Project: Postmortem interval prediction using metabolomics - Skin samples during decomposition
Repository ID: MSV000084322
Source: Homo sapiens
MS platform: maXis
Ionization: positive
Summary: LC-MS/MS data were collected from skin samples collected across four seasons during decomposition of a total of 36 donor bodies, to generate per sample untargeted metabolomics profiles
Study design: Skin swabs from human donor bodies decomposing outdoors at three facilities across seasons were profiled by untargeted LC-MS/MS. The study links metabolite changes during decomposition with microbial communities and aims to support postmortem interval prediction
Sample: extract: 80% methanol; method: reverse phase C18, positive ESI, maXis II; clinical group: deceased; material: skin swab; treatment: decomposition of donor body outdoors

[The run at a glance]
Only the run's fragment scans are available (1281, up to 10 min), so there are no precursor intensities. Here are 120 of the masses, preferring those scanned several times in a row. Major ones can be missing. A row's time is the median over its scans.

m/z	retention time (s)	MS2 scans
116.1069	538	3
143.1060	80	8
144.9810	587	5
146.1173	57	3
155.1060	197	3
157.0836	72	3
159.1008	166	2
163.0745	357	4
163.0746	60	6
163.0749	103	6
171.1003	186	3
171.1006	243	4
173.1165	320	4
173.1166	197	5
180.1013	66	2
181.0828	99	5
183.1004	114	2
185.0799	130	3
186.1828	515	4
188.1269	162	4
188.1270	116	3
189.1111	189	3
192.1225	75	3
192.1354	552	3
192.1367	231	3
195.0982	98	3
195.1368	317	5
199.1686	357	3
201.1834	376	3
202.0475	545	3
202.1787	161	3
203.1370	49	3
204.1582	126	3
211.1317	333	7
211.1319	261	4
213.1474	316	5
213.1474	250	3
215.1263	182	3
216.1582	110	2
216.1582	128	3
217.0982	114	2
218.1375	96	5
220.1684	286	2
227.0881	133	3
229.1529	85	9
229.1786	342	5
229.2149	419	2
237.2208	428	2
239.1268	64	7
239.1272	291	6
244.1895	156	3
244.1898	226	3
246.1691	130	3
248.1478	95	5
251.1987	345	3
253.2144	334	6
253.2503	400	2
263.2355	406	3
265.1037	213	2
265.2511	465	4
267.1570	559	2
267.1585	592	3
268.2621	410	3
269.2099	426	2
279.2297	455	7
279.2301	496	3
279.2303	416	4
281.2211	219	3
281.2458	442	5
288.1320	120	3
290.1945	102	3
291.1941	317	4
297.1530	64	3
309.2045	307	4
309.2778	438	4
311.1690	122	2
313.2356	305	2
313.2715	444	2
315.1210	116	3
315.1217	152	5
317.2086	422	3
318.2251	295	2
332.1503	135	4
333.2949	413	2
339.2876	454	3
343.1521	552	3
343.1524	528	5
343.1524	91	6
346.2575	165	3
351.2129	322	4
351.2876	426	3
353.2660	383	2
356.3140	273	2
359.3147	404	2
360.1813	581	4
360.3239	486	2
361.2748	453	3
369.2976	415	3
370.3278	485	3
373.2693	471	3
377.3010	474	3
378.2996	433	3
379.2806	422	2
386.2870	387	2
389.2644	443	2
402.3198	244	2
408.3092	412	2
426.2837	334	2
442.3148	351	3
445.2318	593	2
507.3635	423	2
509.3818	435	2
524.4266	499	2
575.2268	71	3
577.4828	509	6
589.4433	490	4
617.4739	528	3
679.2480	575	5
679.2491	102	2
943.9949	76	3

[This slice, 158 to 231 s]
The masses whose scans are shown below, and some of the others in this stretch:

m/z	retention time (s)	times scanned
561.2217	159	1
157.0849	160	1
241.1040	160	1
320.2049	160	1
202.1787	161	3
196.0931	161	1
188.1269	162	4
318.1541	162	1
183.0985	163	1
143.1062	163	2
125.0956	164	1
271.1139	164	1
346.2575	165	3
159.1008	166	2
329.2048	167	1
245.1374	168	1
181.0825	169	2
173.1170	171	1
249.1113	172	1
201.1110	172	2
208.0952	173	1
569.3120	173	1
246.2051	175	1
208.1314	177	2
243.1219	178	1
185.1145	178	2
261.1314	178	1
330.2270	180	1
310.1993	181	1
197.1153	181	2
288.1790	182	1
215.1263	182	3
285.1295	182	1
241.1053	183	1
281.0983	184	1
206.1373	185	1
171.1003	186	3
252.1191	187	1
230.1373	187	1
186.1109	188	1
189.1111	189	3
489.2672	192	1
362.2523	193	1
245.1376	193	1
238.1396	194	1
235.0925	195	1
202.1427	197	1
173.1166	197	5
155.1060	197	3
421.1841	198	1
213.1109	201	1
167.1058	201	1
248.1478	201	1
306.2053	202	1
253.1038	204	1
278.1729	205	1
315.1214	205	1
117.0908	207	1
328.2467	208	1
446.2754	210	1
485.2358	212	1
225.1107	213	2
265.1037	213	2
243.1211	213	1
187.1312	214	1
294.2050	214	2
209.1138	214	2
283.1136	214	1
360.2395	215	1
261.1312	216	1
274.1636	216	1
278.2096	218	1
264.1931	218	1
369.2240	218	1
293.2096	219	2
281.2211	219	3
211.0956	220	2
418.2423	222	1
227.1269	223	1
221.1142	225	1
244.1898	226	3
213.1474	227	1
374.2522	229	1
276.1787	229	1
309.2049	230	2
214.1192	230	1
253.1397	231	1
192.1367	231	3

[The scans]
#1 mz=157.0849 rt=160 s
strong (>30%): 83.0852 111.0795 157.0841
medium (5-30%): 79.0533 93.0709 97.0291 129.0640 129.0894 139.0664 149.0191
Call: Likely formula C8H12O3 ([M+H]+, ion C8H13O3+).
Structure candidates for C8H12O3 [M+H]+, most likely first:
  3,3,5-trimethyloxane-2,6-dione, CC1CC(C)(C)C(=O)OC1=O, p=0.11
  none of these, p=0.89
Fragment ions:
  129.0894 = C7H13O2+ (loss of CO)
  111.0795 = C7H11O+ (loss of CH2O2)
  97.0291 = C5H5O2+ (loss of C3H8O)
  93.0709 = C7H9+ (loss of CH2O2 + H2O)
  83.0852 = C6H11+ (loss of C2H2O3)
  79.0533 = C6H7+ (loss of C2H6O3)

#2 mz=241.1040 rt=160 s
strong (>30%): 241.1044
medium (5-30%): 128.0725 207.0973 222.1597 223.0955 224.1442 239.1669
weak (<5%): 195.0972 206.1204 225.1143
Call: Mass differences fit H2O to 223.0955. By mass alone: 128.0725 C6H10NO2+. Formula: undetermined. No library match.

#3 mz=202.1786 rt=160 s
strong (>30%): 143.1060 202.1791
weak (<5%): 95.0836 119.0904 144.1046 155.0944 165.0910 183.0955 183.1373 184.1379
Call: The ion is C11H24NO2+. A better scan would help confirm this.
Structure candidates for C11H24NO2 [M]+, most likely first:
  Hexanoylcholine, CCCCCC(=O)OCC[N+](C)(C)C, p=0.17
  2-(2,3-dimethylbutanoyloxy)ethyl-trimethylazanium, CC(C)C(C)C(=O)OCC[N+](C)(C)C, p=0.04
  none of these, p=0.79
Fragment ions:
  202.1791 = C11H24NO2+ precursor
  143.1060 = C8H15O2+ (loss of C3H9N)

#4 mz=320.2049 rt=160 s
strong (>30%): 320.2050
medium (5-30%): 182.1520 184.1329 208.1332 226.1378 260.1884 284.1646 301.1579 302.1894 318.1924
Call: Ion formula probably C15H30NO6+. This ion alone may not settle the call.

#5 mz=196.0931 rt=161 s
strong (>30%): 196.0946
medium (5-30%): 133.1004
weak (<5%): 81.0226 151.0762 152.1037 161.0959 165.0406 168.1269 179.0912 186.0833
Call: Ion formula probably C8H15NNaO3+. This ion alone may not settle the call.

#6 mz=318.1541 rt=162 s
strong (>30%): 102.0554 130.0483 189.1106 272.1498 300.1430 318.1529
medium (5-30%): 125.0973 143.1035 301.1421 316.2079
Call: Likely formula C14H23NO7 ([M+H]+, ion C14H24NO7+). A better scan would help confirm this.
Fragment ions:
  318.1529 = C14H24NO7+ precursor
  300.1430 = C14H22NO6+ (loss of H2O)
  272.1498 = C13H22NO5+ (loss of CH2O2)
  189.1106 = C9H17O4+ (loss of C5H7NO3)
  130.0483 = C5H8NO3+ (loss of C9H16O4)
  125.0973 = C8H13O+ (loss of C6H11NO6)
  102.0554 = C4H8NO2+

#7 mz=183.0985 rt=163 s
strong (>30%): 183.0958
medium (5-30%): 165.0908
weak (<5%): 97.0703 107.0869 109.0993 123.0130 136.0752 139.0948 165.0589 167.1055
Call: Mass differences fit C2H2O3 to 109.0993. Formula: undetermined. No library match.

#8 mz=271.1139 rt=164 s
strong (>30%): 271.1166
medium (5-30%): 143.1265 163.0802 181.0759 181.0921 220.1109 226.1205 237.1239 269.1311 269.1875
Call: Ion formula probably C11H20NaO6+. This ion alone may not settle the call. Much of the strong signal is not assigned to this ion.

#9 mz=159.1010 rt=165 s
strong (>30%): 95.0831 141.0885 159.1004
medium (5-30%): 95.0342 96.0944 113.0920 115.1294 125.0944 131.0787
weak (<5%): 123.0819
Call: The ion is C8H15O3+. A better scan would help confirm this.

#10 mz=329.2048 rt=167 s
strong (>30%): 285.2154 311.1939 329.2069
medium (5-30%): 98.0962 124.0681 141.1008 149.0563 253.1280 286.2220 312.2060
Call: Mass differences fit H2O to 311.1939, CO2 to 285.2154. Formula candidates: C16H29N2O5+ 0.70. If right, neutral C16H28N2O5, [M+H]+. If C16H29N2O5+: fragment formulas: 311.1939 C16H27N2O4+, 285.2154 C15H29N2O3+, 149.0563 C4H9N2O4+, 141.1008 C7H13N2O+, 98.0962 C6H12N+. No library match.

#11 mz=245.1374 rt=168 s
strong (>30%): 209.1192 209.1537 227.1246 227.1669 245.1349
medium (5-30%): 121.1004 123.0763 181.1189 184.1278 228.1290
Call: Formula: undetermined. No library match.

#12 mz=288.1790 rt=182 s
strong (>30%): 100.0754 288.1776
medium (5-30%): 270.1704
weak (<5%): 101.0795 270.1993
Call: Likely formula C14H25NO5 ([M+H]+, ion C14H26NO5+).
Fragment ions:
  288.1776 = C14H26NO5+ precursor
  270.1704 = C14H24NO4+ (loss of H2O)
  100.0754 = C5H10NO+ (loss of C9H16O4)

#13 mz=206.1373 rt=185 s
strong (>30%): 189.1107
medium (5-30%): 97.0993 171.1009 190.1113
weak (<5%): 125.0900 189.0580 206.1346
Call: [M+NH4]+ of C9H16O4; best candidate, uncertain: Azelaic acid, O=C(O)CCCCCCCC(=O)O.
Structure candidates for C9H16O4 [M+NH4]+, most likely first:
  Azelaic acid, O=C(O)CCCCCCCC(=O)O, p=0.64
  Nonate, CCCCCC(CC(=O)O)C(=O)O, p=0.04
  none of these, p=0.32
Fragment ions:
  189.1107 = C9H17O4+ (loss of NH3)
  171.1009 = C9H15O3+ (loss of H2O + NH3)

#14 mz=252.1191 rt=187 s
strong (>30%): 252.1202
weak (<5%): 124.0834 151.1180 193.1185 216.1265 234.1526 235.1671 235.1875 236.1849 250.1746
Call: The ion is C11H19NNaO4+. This ion alone may not settle the call.

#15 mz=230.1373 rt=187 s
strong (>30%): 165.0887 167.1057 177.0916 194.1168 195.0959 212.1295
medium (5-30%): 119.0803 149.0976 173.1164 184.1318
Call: The ion is C11H20NO4+.
Fragment ions:
  212.1295 = C11H18NO3+ (loss of H2O)
  194.1168 = C11H16NO2+ (loss of 2 H2O)
  184.1318 = C10H18NO2+ (loss of CH2O2)
  177.0916 = C11H13O2+ (loss of 2 H2O + NH3)
  173.1164 = C9H17O3+ (loss of C2H3NO)
  167.1057 = C10H15O2+ (loss of CH5NO2)
  149.0976 = C10H13O+

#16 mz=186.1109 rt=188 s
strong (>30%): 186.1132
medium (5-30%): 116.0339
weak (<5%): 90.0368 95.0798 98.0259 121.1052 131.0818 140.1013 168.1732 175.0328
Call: Likely formula C9H15NO3 ([M+H]+, ion C9H16NO3+). A better scan would help confirm this.
Fragment ions:
  186.1132 = C9H16NO3+ precursor
  116.0339 = C4H6NO3+ (loss of C5H10)

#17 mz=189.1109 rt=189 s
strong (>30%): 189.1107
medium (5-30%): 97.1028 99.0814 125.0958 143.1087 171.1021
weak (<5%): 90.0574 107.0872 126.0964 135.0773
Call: Comes out with scan 13, and the two masses fit one molecule, C9H16O4, as [M+NH4]+ there and [M+H]+ here. [M+H]+ of C9H16O4; best candidate, uncertain: Azelaic acid, O=C(O)CCCCCCCC(=O)O.
Structure candidates for C9H16O4 [M+H]+, most likely first:
  Azelaic acid, O=C(O)CCCCCCCC(=O)O, p=0.65
  none of these, p=0.35
Fragment ions:
  189.1107 = C9H17O4+ precursor
  171.1021 = C9H15O3+ (loss of H2O)
  125.0958 = C8H13O+ (loss of CH2O2 + H2O)
  107.0872 = C8H11+
  99.0814 = C6H11O+ (loss of C3H6O3)
  97.1028 = C7H13+ (loss of C2H4O4)

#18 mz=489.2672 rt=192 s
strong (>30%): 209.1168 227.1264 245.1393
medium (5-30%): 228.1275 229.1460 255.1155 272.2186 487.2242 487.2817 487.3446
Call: Ion formula probably C24H41O10+. A better scan would help confirm this.
Fragment ions:
  255.1155 = C20H15+
  245.1393 = C12H21O5+
  229.1460 = C12H21O4+
  227.1264 = C12H19O4+
  209.1168 = C12H17O3+

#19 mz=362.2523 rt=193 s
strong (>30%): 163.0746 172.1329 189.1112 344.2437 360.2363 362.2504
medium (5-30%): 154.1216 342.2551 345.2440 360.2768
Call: Ion formula probably C18H36NO6+. This spectrum alone may not be enough to confirm it.
Fragment ions:
  362.2504 = C18H36NO6+ precursor
  344.2437 = C18H34NO5+ (loss of H2O)
  189.1112 = C9H17O4+ (loss of C9H19NO2)
  172.1329 = C9H18NO2+ (loss of C9H18O4)
  163.0746 = C10H11O2+
  154.1216 = C9H16NO+

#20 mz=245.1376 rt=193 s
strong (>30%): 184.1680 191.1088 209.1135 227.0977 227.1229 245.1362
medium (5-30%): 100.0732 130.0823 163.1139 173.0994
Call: The ion is C12H21O5+. A better scan would help confirm this.

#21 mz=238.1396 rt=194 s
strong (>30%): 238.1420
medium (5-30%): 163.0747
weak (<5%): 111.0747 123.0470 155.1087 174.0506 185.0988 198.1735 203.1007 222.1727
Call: The ion is C11H21NNaO3+. This ion alone may not settle the call.

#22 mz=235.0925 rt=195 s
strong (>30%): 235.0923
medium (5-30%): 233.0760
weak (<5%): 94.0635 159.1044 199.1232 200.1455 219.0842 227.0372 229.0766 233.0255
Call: Ion formula probably C11H16NaO4+. A better scan would help confirm this.

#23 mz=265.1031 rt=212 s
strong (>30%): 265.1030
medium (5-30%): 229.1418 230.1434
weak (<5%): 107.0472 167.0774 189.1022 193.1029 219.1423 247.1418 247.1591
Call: Ion formula probably C12H18NaO5+. This ion alone may not settle the call.

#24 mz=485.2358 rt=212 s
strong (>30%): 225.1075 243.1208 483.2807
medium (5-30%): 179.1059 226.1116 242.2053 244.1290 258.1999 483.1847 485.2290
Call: Ion formula probably C24H37O10+. This ion alone may not settle the call.
Fragment ions:
  243.1208 = C12H19O5+
  179.1059 = C11H15O2+

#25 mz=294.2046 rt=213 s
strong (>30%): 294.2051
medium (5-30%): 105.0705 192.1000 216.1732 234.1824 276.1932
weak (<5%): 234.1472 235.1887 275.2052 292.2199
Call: Likely formula C17H27NO3 ([M+H]+, ion C17H28NO3+).
Fragment ions:
  294.2051 = C17H28NO3+ precursor
  276.1932 = C17H26NO2+ (loss of H2O)
  234.1472 = C14H20NO2+ (loss of C3H8O)
  216.1732 = C15H22N+ (loss of C2H6O3)
  192.1000 = C11H14NO2+ (loss of C6H14O)
  105.0705 = C8H9+ (loss of C9H19NO3)

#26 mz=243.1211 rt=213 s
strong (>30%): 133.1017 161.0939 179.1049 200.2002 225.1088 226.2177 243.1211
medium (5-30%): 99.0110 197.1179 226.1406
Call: The ion is C12H19O5+. A better scan would help confirm this.

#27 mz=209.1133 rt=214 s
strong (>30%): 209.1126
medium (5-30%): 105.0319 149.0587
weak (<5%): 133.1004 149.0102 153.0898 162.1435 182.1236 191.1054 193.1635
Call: Likely formula C10H18O3 ([M+Na]+, ion C10H18NaO3+). This ion alone may not settle the call.
Fragment ions:
  209.1126 = C10H18NaO3+ precursor
  191.1054 = C10H16NaO2+ (loss of H2O)
  149.0587 = C7H10NaO2+ (loss of C3H8O)

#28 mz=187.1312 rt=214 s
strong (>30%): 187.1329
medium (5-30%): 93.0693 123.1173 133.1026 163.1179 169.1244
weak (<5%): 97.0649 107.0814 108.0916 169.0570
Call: Elutes with scan 27, and together they fit one molecule, C10H18O3, as [M+Na]+ there and [M+H]+ here. The ion is then C10H19O3+.
Fragment ions:
  187.1329 = C10H19O3+ precursor
  133.1026 = C10H13+ (loss of 3 H2O)
  123.1173 = C9H15+ (loss of CH2O2 + H2O)
  97.0649 = C6H9O+ (loss of C4H10O2)
  93.0693 = C7H9+

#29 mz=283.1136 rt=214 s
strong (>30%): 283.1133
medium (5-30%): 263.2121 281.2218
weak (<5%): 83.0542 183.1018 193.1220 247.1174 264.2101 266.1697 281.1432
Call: The ion is C12H20NaO6+. This ion alone may not settle the call.

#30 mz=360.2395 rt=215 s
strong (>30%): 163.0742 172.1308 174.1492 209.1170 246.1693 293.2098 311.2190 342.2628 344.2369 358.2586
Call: Formula: undetermined. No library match.

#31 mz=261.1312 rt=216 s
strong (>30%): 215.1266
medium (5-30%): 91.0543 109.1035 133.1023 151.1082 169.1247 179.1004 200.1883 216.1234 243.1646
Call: Ion formula probably C12H21O6+. A better scan would help confirm this.
Fragment ions:
  215.1266 = C11H19O4+ (loss of CH2O2)
  133.1023 = C10H13+
  91.0543 = C7H7+

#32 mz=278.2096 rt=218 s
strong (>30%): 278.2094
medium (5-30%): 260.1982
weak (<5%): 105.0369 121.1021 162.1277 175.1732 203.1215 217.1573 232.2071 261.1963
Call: Ion formula probably C17H28NO2+.
Fragment ions:
  278.2094 = C17H28NO2+ precursor
  260.1982 = C17H26NO+ (loss of H2O)
  232.2071 = C16H26N+ (loss of CH2O2)
  217.1573 = C15H21O+ (loss of C2H7NO)
  162.1277 = C11H16N+ (loss of C6H12O2)
  121.1021 = C9H13+ (loss of C8H15NO2)

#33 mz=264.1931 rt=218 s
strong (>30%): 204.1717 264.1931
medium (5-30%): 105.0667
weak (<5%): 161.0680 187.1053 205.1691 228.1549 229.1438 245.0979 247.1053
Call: Ion formula probably C16H26NO2+. A better scan would help confirm this.

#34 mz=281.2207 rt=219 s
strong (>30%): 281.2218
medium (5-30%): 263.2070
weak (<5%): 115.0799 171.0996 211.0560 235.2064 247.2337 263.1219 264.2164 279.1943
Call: Ion formula probably C16H29N2O2+. A better scan would help confirm this.

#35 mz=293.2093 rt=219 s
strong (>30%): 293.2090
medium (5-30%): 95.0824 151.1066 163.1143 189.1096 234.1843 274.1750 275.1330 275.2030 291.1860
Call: Ion formula probably C18H29O3+.

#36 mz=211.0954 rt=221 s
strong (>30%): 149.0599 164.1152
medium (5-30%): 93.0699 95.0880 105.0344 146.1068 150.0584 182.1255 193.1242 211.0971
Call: Likely formula C11H14O4 ([M+H]+, ion C11H15O4+).
Structure candidates for C11H14O4 [M+H]+, most likely first:
  2-(2-Hydroxyethoxy)ethyl benzoate, O=C(OCCOCCO)c1ccccc1, p=0.30
  none of these, p=0.70
Fragment ions:
  211.0971 = C11H15O4+ precursor
  149.0599 = C9H9O2+ (loss of C2H6O2)
  105.0344 = C7H5O+ (loss of C4H10O3)
  93.0699 = C7H9+ (loss of C4H6O4)

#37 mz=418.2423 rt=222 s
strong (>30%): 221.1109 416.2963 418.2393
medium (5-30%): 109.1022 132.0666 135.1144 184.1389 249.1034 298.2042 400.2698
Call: By mass alone: 109.1022 C8H13+. Formula: undetermined. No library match.

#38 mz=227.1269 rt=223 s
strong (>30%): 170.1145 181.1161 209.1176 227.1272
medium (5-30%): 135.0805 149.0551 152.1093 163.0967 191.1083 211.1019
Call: The ion is C12H19O4+. A better scan would help confirm this.

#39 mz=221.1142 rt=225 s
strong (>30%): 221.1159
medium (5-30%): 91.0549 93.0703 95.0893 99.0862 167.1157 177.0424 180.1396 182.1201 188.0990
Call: Ion formula probably C13H17O3+. A better scan would help confirm this.

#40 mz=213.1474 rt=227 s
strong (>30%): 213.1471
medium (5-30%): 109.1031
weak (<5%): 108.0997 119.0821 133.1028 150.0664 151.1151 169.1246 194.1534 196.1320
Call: Ion formula probably C12H21O3+. A better scan would help confirm this.

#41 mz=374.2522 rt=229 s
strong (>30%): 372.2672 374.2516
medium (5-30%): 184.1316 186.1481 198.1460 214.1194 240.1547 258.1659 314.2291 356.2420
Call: Mass differences fit H2O to 356.2420. Formula: undetermined. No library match.

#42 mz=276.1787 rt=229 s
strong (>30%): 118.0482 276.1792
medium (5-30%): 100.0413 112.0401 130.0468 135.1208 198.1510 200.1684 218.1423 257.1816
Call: By mass alone: 118.0482 C4H8NO3+. Formula: undetermined. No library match.

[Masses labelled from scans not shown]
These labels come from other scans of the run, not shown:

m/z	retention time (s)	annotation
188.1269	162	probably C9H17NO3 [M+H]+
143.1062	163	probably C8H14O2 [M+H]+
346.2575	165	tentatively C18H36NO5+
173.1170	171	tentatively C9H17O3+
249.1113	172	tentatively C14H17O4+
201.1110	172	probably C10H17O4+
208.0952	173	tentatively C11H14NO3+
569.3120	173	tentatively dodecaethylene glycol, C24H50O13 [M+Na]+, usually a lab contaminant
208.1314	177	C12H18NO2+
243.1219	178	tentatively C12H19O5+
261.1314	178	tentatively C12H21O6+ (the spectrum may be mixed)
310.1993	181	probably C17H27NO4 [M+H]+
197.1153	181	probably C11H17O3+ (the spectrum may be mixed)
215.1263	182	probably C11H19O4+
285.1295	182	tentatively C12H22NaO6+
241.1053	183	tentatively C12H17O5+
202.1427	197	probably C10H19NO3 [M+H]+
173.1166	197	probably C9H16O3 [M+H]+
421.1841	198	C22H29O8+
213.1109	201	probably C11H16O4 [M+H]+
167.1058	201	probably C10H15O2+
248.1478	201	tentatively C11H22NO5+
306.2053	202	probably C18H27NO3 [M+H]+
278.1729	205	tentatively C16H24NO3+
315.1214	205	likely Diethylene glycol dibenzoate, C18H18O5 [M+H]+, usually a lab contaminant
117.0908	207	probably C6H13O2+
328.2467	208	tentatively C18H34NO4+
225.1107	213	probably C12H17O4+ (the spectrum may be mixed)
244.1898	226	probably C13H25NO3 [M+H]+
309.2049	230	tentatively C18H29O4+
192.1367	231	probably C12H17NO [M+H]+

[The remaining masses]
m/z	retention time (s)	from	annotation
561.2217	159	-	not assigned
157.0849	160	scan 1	probably C8H12O3 [M+H]+
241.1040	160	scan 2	not assigned
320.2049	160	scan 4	tentatively C15H30NO6+
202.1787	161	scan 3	probably C11H24NO2+
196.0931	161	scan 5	tentatively C8H15NNaO3+
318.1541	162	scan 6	probably C14H23NO7 [M+H]+
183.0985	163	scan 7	not assigned
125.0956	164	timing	probably [M+H-H2O]+ of the molecule that gives 143.1062 (C8H14O2)
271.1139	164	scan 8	tentatively C11H20NaO6+ (the spectrum may be mixed)
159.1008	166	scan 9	probably C8H15O3+
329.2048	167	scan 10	not assigned
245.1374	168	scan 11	not assigned
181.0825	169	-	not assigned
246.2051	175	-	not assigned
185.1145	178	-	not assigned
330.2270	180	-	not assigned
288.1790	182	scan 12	probably C14H25NO5 [M+H]+
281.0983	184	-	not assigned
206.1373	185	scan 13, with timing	probably [M+NH4]+ of the molecule that gives 189.1111 (tentatively Azelaic acid)
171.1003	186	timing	probably [M+H-H2O]+ of the molecule that gives 189.1111 (tentatively Azelaic acid)
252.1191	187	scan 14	probably C11H19NNaO4+
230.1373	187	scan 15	C11H20NO4+
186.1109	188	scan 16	probably C9H15NO3 [M+H]+
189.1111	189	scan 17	tentatively Azelaic acid, C9H16O4 [M+H]+
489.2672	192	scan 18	tentatively C24H41O10+
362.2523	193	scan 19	tentatively C18H36NO6+
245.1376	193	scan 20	probably C12H21O5+
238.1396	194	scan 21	probably C11H21NNaO3+
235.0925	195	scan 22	tentatively C11H16NaO4+
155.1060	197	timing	probably [M+H-H2O]+ of the molecule that gives 173.1166 (C9H16O3)
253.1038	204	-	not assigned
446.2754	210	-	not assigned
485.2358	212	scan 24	tentatively C24H37O10+
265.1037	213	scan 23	tentatively C12H18NaO5+
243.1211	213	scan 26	probably C12H19O5+
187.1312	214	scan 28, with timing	probably [M+H]+ of the molecule that gives 209.1138 (C10H18O3)
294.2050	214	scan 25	probably C17H27NO3 [M+H]+
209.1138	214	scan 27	probably C10H18O3 [M+Na]+
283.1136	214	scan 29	probably C12H20NaO6+
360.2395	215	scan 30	not assigned
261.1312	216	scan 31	tentatively C12H21O6+
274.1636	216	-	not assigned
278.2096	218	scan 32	tentatively C17H28NO2+
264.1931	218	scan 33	tentatively C16H26NO2+
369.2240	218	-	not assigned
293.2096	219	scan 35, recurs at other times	tentatively C18H29O3+ (perhaps background, or a peak's tail)
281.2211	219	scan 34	tentatively C16H29N2O2+
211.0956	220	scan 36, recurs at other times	probably C11H14O4 [M+H]+ (perhaps background, or a peak's tail)
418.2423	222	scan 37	not assigned
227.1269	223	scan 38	probably C12H19O4+
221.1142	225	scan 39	tentatively C13H17O3+
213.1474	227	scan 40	tentatively C12H21O3+
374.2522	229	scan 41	not assigned
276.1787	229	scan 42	not assigned
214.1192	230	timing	probably [M+Na]+ of the molecule that gives 192.1367 (C12H17NO)
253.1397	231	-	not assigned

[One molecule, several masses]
- At 163 s, 2 masses probably come from one molecule, C8H14O2: 143.1062 [M+H]+ and 125.0956 [M+H-H2O]+.
- At 189 s, 3 masses probably come from one molecule, tentatively Azelaic acid (C9H16O4): 189.1111 [M+H]+, 206.1373 [M+NH4]+ and 171.1003 [M+H-H2O]+.
- At 197 s, 2 masses probably come from one molecule, C9H16O3: 173.1166 [M+H]+ and 155.1060 [M+H-H2O]+.
- At 214 s, 2 masses probably come from one molecule, C10H18O3: 209.1138 [M+Na]+ and 187.1312 [M+H]+.
- At 231 s, 2 masses probably come from one molecule, C12H17NO: 192.1367 [M+H]+ and 214.1192 [M+Na]+.